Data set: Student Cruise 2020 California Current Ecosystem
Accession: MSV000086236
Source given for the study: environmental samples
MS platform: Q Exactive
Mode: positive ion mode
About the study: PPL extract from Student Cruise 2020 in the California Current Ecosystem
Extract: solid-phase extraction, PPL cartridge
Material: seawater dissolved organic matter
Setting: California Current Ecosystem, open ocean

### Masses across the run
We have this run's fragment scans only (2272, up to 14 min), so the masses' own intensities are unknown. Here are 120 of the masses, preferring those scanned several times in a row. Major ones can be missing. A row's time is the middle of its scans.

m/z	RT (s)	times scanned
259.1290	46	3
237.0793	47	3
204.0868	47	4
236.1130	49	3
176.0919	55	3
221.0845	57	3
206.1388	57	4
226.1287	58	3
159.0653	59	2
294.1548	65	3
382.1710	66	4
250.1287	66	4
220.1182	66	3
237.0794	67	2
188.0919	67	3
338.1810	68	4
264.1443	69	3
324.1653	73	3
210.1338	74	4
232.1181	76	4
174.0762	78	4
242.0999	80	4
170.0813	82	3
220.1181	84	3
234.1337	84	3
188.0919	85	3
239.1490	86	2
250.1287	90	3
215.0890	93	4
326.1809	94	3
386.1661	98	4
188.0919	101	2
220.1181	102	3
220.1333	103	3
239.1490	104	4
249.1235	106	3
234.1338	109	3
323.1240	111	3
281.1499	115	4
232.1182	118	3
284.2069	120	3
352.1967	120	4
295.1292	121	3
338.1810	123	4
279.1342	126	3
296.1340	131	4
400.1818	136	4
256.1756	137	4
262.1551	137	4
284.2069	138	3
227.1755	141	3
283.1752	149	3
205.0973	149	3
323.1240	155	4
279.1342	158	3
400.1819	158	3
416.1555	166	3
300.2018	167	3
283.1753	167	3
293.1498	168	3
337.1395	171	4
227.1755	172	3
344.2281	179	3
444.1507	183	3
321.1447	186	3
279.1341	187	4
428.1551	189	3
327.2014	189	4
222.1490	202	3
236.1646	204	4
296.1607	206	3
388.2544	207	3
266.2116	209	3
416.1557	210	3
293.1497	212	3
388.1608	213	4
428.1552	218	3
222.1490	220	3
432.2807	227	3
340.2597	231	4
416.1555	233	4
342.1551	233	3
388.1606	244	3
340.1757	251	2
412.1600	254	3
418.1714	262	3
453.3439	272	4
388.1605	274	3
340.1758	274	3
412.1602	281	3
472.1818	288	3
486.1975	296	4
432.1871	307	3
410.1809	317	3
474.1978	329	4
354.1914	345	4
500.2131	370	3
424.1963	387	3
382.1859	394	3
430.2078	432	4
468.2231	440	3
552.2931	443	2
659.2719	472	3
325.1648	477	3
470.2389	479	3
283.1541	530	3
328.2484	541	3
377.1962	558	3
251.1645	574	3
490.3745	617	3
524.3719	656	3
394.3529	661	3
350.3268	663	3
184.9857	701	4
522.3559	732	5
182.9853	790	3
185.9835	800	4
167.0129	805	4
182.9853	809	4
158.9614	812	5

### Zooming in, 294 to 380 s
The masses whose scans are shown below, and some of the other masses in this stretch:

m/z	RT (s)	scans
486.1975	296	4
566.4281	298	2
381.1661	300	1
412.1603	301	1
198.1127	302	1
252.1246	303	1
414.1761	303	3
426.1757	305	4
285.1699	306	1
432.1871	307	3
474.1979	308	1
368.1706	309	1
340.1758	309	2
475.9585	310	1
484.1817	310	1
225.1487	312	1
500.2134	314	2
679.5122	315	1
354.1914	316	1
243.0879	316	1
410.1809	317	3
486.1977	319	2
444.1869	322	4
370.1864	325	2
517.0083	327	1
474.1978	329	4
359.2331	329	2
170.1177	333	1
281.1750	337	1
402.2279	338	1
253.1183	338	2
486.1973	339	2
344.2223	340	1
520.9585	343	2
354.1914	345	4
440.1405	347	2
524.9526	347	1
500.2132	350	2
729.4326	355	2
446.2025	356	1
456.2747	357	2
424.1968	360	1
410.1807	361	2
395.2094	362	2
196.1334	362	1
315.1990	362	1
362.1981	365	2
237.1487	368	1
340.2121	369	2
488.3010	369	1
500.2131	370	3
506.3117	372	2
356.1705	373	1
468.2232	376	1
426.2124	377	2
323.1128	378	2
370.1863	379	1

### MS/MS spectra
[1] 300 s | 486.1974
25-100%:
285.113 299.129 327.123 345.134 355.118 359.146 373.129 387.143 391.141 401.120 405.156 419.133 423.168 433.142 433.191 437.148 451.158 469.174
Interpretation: C22H32NO11+; most likely C22H28O11 as [M+NH4]+. No structure assigned.

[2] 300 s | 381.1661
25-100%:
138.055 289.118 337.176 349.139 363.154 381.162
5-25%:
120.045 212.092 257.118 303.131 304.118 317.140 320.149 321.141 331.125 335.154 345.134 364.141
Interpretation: Ion formula C18H25N2O7+; adduct and structure open. This scan alone may not settle the call.

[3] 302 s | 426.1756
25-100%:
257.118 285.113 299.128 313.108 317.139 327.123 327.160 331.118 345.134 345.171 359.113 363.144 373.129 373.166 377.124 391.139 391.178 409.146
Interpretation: C20H28NO9+; most likely C20H24O9 as [M+NH4]+. No structure assigned.

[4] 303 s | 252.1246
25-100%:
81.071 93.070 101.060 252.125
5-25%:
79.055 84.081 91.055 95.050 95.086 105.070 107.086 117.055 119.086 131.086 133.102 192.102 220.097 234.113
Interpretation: Ion formula probably C13H18NO4+.
Assigned peaks: 79.055 = C6H7+ | 81.071 = C6H9+ | 84.081 = C5H10N+ | 91.055 = C7H7+ | 93.070 = C7H9+ | 95.050 = C6H7O+ | 95.086 = C7H11+ | 101.060 = C5H9O2+ | 105.070 = C8H9+ | 107.086 = C8H11+ | 117.055 = C5H9O3+ | 119.086 = C9H11+ | 131.086 = C10H11+ | 133.102 = C10H13+ | 234.113 = C13H16NO3+ | 252.125 = precursor

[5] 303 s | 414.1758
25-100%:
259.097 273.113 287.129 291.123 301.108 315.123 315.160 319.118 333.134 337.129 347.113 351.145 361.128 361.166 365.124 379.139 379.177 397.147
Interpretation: C19H28NO9+; most likely C19H24O9 as [M+NH4]+. No structure assigned.
Assigned peaks: 273.113 = C16H17O4+ | 287.129 = C17H19O4+ | 291.123 = C16H19O5+ | 301.108 = C17H17O5+ | 315.123 = C18H19O5+ | 319.118 = C17H19O6+ | 333.134 = C18H21O6+ | 337.129 = C17H21O7+ | 347.113 = C18H19O7+ | 351.145 = C18H23O7+ | 365.124 = C18H21O8+

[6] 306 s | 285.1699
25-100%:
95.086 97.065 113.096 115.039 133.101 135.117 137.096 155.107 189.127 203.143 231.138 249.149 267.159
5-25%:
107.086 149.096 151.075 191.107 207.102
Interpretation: C15H25O5+; most likely C15H24O5 as [M+H]+. No structure assigned.
Assigned peaks: 95.086 = C7H11+ | 97.065 = C6H9O+ | 107.086 = C8H11+ | 113.096 = C7H13O+ | 115.039 = C5H7O3+ | 133.101 = C10H13+ | 135.117 = C10H15+ | 137.096 = C9H13O+ | 149.096 = C10H13O+ | 151.075 = C9H11O2+ | 155.107 = C9H15O2+ | 189.127 = C13H17O+ | 191.107 = C12H15O2+ | 203.143 = C14H19O+ | 207.102 = C12H15O3+ | 231.138 = C15H19O2+ | 267.159 = C15H23O4+

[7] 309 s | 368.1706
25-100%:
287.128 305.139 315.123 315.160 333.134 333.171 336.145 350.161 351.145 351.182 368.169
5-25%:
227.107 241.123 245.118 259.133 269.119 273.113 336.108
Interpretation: Precursor loses NH3 to 351.145, H2O to 350.161, CH4O to 336.145, H2O + NH3 to 333.134. Candidate ion formulas, none certain: C18H26NO7+ 0.94. Under C18H26NO7+: fragments: 351.145 C18H23O7+, 350.161 C18H24NO6+, 336.145 C17H22NO6+, 315.123 C18H19O5+, 287.128 C17H19O4+, 273.113 C16H17O4+, 269.119 C17H17O3+, 259.133 C16H19O3+, 245.118 C15H17O3+, 241.123 C16H17O2+, 227.107 C15H15O2+. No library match.

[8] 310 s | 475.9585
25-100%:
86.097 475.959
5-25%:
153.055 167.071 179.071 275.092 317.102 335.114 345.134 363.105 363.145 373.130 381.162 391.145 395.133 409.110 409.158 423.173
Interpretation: Small ions: 86.097 C5H12N+. Possible markers: 86.097 (leucine or isoleucine immonium). Formula: undetermined. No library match.

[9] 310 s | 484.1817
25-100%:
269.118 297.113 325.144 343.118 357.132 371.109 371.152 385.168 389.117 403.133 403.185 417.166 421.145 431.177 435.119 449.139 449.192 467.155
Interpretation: Ion formula probably C22H30NO11+.

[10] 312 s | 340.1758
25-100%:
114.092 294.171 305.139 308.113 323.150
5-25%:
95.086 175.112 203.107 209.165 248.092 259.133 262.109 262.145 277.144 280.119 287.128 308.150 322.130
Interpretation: Precursor loses NH3 to 323.150, CH4O to 308.150, H2O + NH3 to 305.139, CH2O2 to 294.171. Small ions: 114.092 C6H12NO+, 95.086 C7H11+. Formula: undetermined. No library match.

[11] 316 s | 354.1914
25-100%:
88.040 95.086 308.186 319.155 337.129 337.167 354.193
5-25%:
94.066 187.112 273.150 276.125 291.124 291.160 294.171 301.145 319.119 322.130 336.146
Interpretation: C18H28NO6+; most likely C18H27NO6 as [M+H]+. No structure assigned. Likely class: Carboxylic acids and derivatives.
Assigned peaks: 88.040 = C3H6NO2+ | 94.066 = C6H8N+ | 95.086 = C7H11+ | 187.112 = C13H15O+ | 273.150 = C17H21O3+ | 276.125 = C15H18NO4+ | 291.124 = C16H19O5+ | 291.160 = C17H23O4+ | 294.171 = C16H24NO4+ | 301.145 = C18H21O4+ | 319.155 = C18H23O5+ | 337.167 = C18H25O6+ | 354.193 = precursor

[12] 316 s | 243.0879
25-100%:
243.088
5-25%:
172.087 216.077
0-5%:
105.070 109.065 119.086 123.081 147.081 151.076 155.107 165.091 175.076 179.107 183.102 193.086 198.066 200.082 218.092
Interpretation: [M+H]+ of C12H10N4O2; probably lumichrome, Cc1cc2nc3[nH]c(=O)[nH]c(=O)c3nc2cc1C or a near isomer.
Assigned peaks: 105.070 = C8H9+ | 119.086 = C9H11+ | 147.081 = C10H11O+ | 172.087 = C10H10N3+ | 198.066 = C11H8N3O+ | 200.082 = C11H10N3O+ | 216.077 = C11H10N3O2+ | 243.088 = precursor

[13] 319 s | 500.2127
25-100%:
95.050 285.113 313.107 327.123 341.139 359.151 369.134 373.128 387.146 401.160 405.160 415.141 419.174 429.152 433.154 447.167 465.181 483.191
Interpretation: Ion formula C23H34NO11+; adduct and structure open.

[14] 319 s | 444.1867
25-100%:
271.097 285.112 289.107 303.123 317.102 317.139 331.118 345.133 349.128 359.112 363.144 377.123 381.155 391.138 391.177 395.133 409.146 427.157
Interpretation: Ion formula probably C20H30NO10+. This scan alone may not settle the call.

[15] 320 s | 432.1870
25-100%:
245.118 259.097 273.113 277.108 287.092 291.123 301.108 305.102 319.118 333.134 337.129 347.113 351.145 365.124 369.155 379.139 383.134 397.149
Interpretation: C19H30NO10+; most likely C19H26O10 as [M+NH4]+. No structure assigned.
Assigned peaks: 273.113 = C16H17O4+ | 287.092 = C16H15O5+ | 291.123 = C16H19O5+ | 301.108 = C17H17O5+ | 319.118 = C17H19O6+ | 337.129 = C17H21O7+ | 351.145 = C18H23O7+ | 365.124 = C18H21O8+ | 369.155 = C18H25O8+

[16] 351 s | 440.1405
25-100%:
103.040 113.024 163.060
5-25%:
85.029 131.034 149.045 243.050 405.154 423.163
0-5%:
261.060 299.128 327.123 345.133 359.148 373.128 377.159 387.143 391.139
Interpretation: C16H26NO13+; most likely C16H22O13 as [M+NH4]+. No structure assigned.
Assigned peaks: 85.029 = C4H5O2+ | 103.040 = C4H7O3+ | 113.024 = C5H5O3+ | 131.034 = C5H7O4+ | 149.045 = C5H9O5+ | 163.060 = C6H11O5+

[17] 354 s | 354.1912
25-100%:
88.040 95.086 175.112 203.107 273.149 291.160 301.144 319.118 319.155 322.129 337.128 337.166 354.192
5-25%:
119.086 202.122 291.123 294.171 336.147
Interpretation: Ion formula C18H28NO6+; adduct and structure open.
Assigned peaks: 88.040 = C3H6NO2+ | 95.086 = C7H11+ | 119.086 = C9H11+ | 175.112 = C12H15O+ | 203.107 = C13H15O2+ | 273.149 = C17H21O3+ | 291.123 = C16H19O5+ | 291.160 = C17H23O4+ | 294.171 = C16H24NO4+ | 301.144 = C18H21O4+ | 319.155 = C18H23O5+ | 337.166 = C18H25O6+ | 354.192 = precursor

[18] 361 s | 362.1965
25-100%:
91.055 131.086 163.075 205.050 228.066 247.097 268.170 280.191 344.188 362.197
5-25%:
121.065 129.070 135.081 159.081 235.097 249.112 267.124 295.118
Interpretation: Ion formula C20H28NO5+; adduct and structure open.
Assigned peaks: 91.055 = C7H7+ | 121.065 = C8H9O+ | 129.070 = C10H9+ | 131.086 = C10H11+ | 135.081 = C9H11O+ | 159.081 = C11H11O+ | 163.075 = C10H11O2+ | 205.050 = C11H9O4+ | 235.097 = C13H15O4+ | 247.097 = C14H15O4+ | 249.112 = C14H17O4+ | 267.124 = C14H19O5+ | 268.170 = C18H22NO+ | 344.188 = C20H26NO4+ | 362.197 = precursor

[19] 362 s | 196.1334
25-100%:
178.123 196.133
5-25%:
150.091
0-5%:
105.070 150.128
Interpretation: Ion formula C11H18NO2+; adduct and structure open.
Assigned peaks: 150.091 = C9H12NO+ | 178.123 = C11H16NO+ | 196.133 = precursor

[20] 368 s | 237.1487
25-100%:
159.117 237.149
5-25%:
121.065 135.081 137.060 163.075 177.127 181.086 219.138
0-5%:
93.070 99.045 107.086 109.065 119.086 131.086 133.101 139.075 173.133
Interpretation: C14H21O3+; most likely C14H20O3 as [M+H]+. No structure assigned.
Assigned peaks: 93.070 = C7H9+ | 99.045 = C5H7O2+ | 107.086 = C8H11+ | 109.065 = C7H9O+ | 119.086 = C9H11+ | 121.065 = C8H9O+ | 131.086 = C10H11+ | 133.101 = C10H13+ | 135.081 = C9H11O+ | 137.060 = C8H9O2+ | 139.075 = C8H11O2+ | 159.117 = C12H15+ | 163.075 = C10H11O2+ | 173.133 = C13H17+ | 177.127 = C12H17O+ | 181.086 = C10H13O3+ | 219.138 = C14H19O2+ | 237.149 = precursor

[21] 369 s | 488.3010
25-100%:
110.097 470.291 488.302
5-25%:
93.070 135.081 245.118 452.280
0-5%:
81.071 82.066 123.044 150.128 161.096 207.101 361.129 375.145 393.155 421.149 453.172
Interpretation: Ion formula C28H42NO6+; adduct and structure open.
Assigned peaks: 93.070 = C7H9+ | 110.097 = C7H12N+ | 135.081 = C9H11O+ | 150.128 = C10H16N+ | 245.118 = C15H17O3+ | 488.302 = precursor

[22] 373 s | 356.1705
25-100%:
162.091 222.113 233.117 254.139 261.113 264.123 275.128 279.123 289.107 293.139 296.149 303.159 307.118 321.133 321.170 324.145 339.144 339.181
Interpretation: Ion formula C17H26NO7+; adduct and structure open.
Assigned peaks: 162.091 = C10H12NO+ | 222.113 = C12H16NO3+ | 233.117 = C14H17O3+ | 254.139 = C13H20NO4+ | 261.113 = C15H17O4+ | 275.128 = C16H19O4+ | 279.123 = C15H19O5+ | 289.107 = C16H17O5+ | 324.145 = C16H22NO6+

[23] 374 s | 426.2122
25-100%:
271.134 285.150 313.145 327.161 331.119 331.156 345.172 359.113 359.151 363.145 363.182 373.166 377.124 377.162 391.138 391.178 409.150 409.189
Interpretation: C21H32NO8+; most likely C21H28O8 as [M+NH4]+. No structure assigned.
Assigned peaks: 285.150 = C18H21O3+ | 313.145 = C19H21O4+ | 327.161 = C20H23O4+ | 331.119 = C18H19O6+ | 331.156 = C19H23O5+ | 345.172 = C20H25O5+ | 359.151 = C20H23O6+ | 363.145 = C19H23O7+ | 363.182 = C20H27O6+ | 373.166 = C21H25O6+ | 377.162 = C20H25O7+ | 391.178 = C21H27O7+ | 409.189 = C21H29O8+

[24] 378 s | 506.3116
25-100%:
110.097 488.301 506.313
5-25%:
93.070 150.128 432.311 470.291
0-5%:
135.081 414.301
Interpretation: Ion formula probably C28H44NO7+.
Assigned peaks: 93.070 = C7H9+ | 110.097 = C7H12N+ | 150.128 = C10H16N+ | 488.301 = C28H42NO6+ | 506.313 = precursor

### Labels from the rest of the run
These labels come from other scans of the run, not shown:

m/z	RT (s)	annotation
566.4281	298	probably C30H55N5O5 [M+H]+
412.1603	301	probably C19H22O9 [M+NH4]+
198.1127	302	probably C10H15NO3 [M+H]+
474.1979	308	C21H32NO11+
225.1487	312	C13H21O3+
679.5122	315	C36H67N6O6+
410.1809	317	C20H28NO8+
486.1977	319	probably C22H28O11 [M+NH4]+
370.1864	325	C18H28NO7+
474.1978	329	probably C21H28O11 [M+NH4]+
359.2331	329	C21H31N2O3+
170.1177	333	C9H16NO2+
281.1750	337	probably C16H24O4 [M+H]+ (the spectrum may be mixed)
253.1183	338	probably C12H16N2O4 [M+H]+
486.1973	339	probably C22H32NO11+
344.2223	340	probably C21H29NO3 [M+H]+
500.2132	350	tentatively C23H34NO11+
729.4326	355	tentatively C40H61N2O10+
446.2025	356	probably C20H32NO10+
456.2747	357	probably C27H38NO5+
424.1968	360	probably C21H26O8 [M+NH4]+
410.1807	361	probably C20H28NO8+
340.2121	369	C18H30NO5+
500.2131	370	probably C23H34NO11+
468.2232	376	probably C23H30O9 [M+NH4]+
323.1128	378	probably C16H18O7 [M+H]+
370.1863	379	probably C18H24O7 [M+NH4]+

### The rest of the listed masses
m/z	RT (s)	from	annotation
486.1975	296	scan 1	probably C22H28O11 [M+NH4]+
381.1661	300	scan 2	probably C18H25N2O7+
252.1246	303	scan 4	tentatively C13H18NO4+
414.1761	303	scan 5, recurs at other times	probably C19H24O9 [M+NH4]+ (perhaps background, or a peak's tail)
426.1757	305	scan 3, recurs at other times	probably C20H24O9 [M+NH4]+ (perhaps background, or a peak's tail)
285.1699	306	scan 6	probably C15H24O5 [M+H]+
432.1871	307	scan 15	probably C19H26O10 [M+NH4]+
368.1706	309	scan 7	unassigned
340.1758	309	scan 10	unassigned
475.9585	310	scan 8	unassigned
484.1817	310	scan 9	tentatively C22H30NO11+
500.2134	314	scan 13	probably C23H34NO11+
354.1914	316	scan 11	probably C18H27NO6 [M+H]+
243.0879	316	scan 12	likely lumichrome or an isomer, C12H10N4O2 [M+H]+
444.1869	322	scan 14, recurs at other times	tentatively C20H30NO10+ (perhaps background, or a peak's tail)
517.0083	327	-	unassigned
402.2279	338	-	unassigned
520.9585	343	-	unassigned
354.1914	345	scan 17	C18H28NO6+
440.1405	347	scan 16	probably C16H22O13 [M+NH4]+
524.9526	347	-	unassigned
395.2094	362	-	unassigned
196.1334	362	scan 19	C11H18NO2+
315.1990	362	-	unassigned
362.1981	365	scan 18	C20H28NO5+
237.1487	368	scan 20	probably C14H20O3 [M+H]+
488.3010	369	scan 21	C28H42NO6+
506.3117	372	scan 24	tentatively C28H44NO7+
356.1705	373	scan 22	C17H26NO7+
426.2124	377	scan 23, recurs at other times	probably C21H28O8 [M+NH4]+ (perhaps background, or a peak's tail)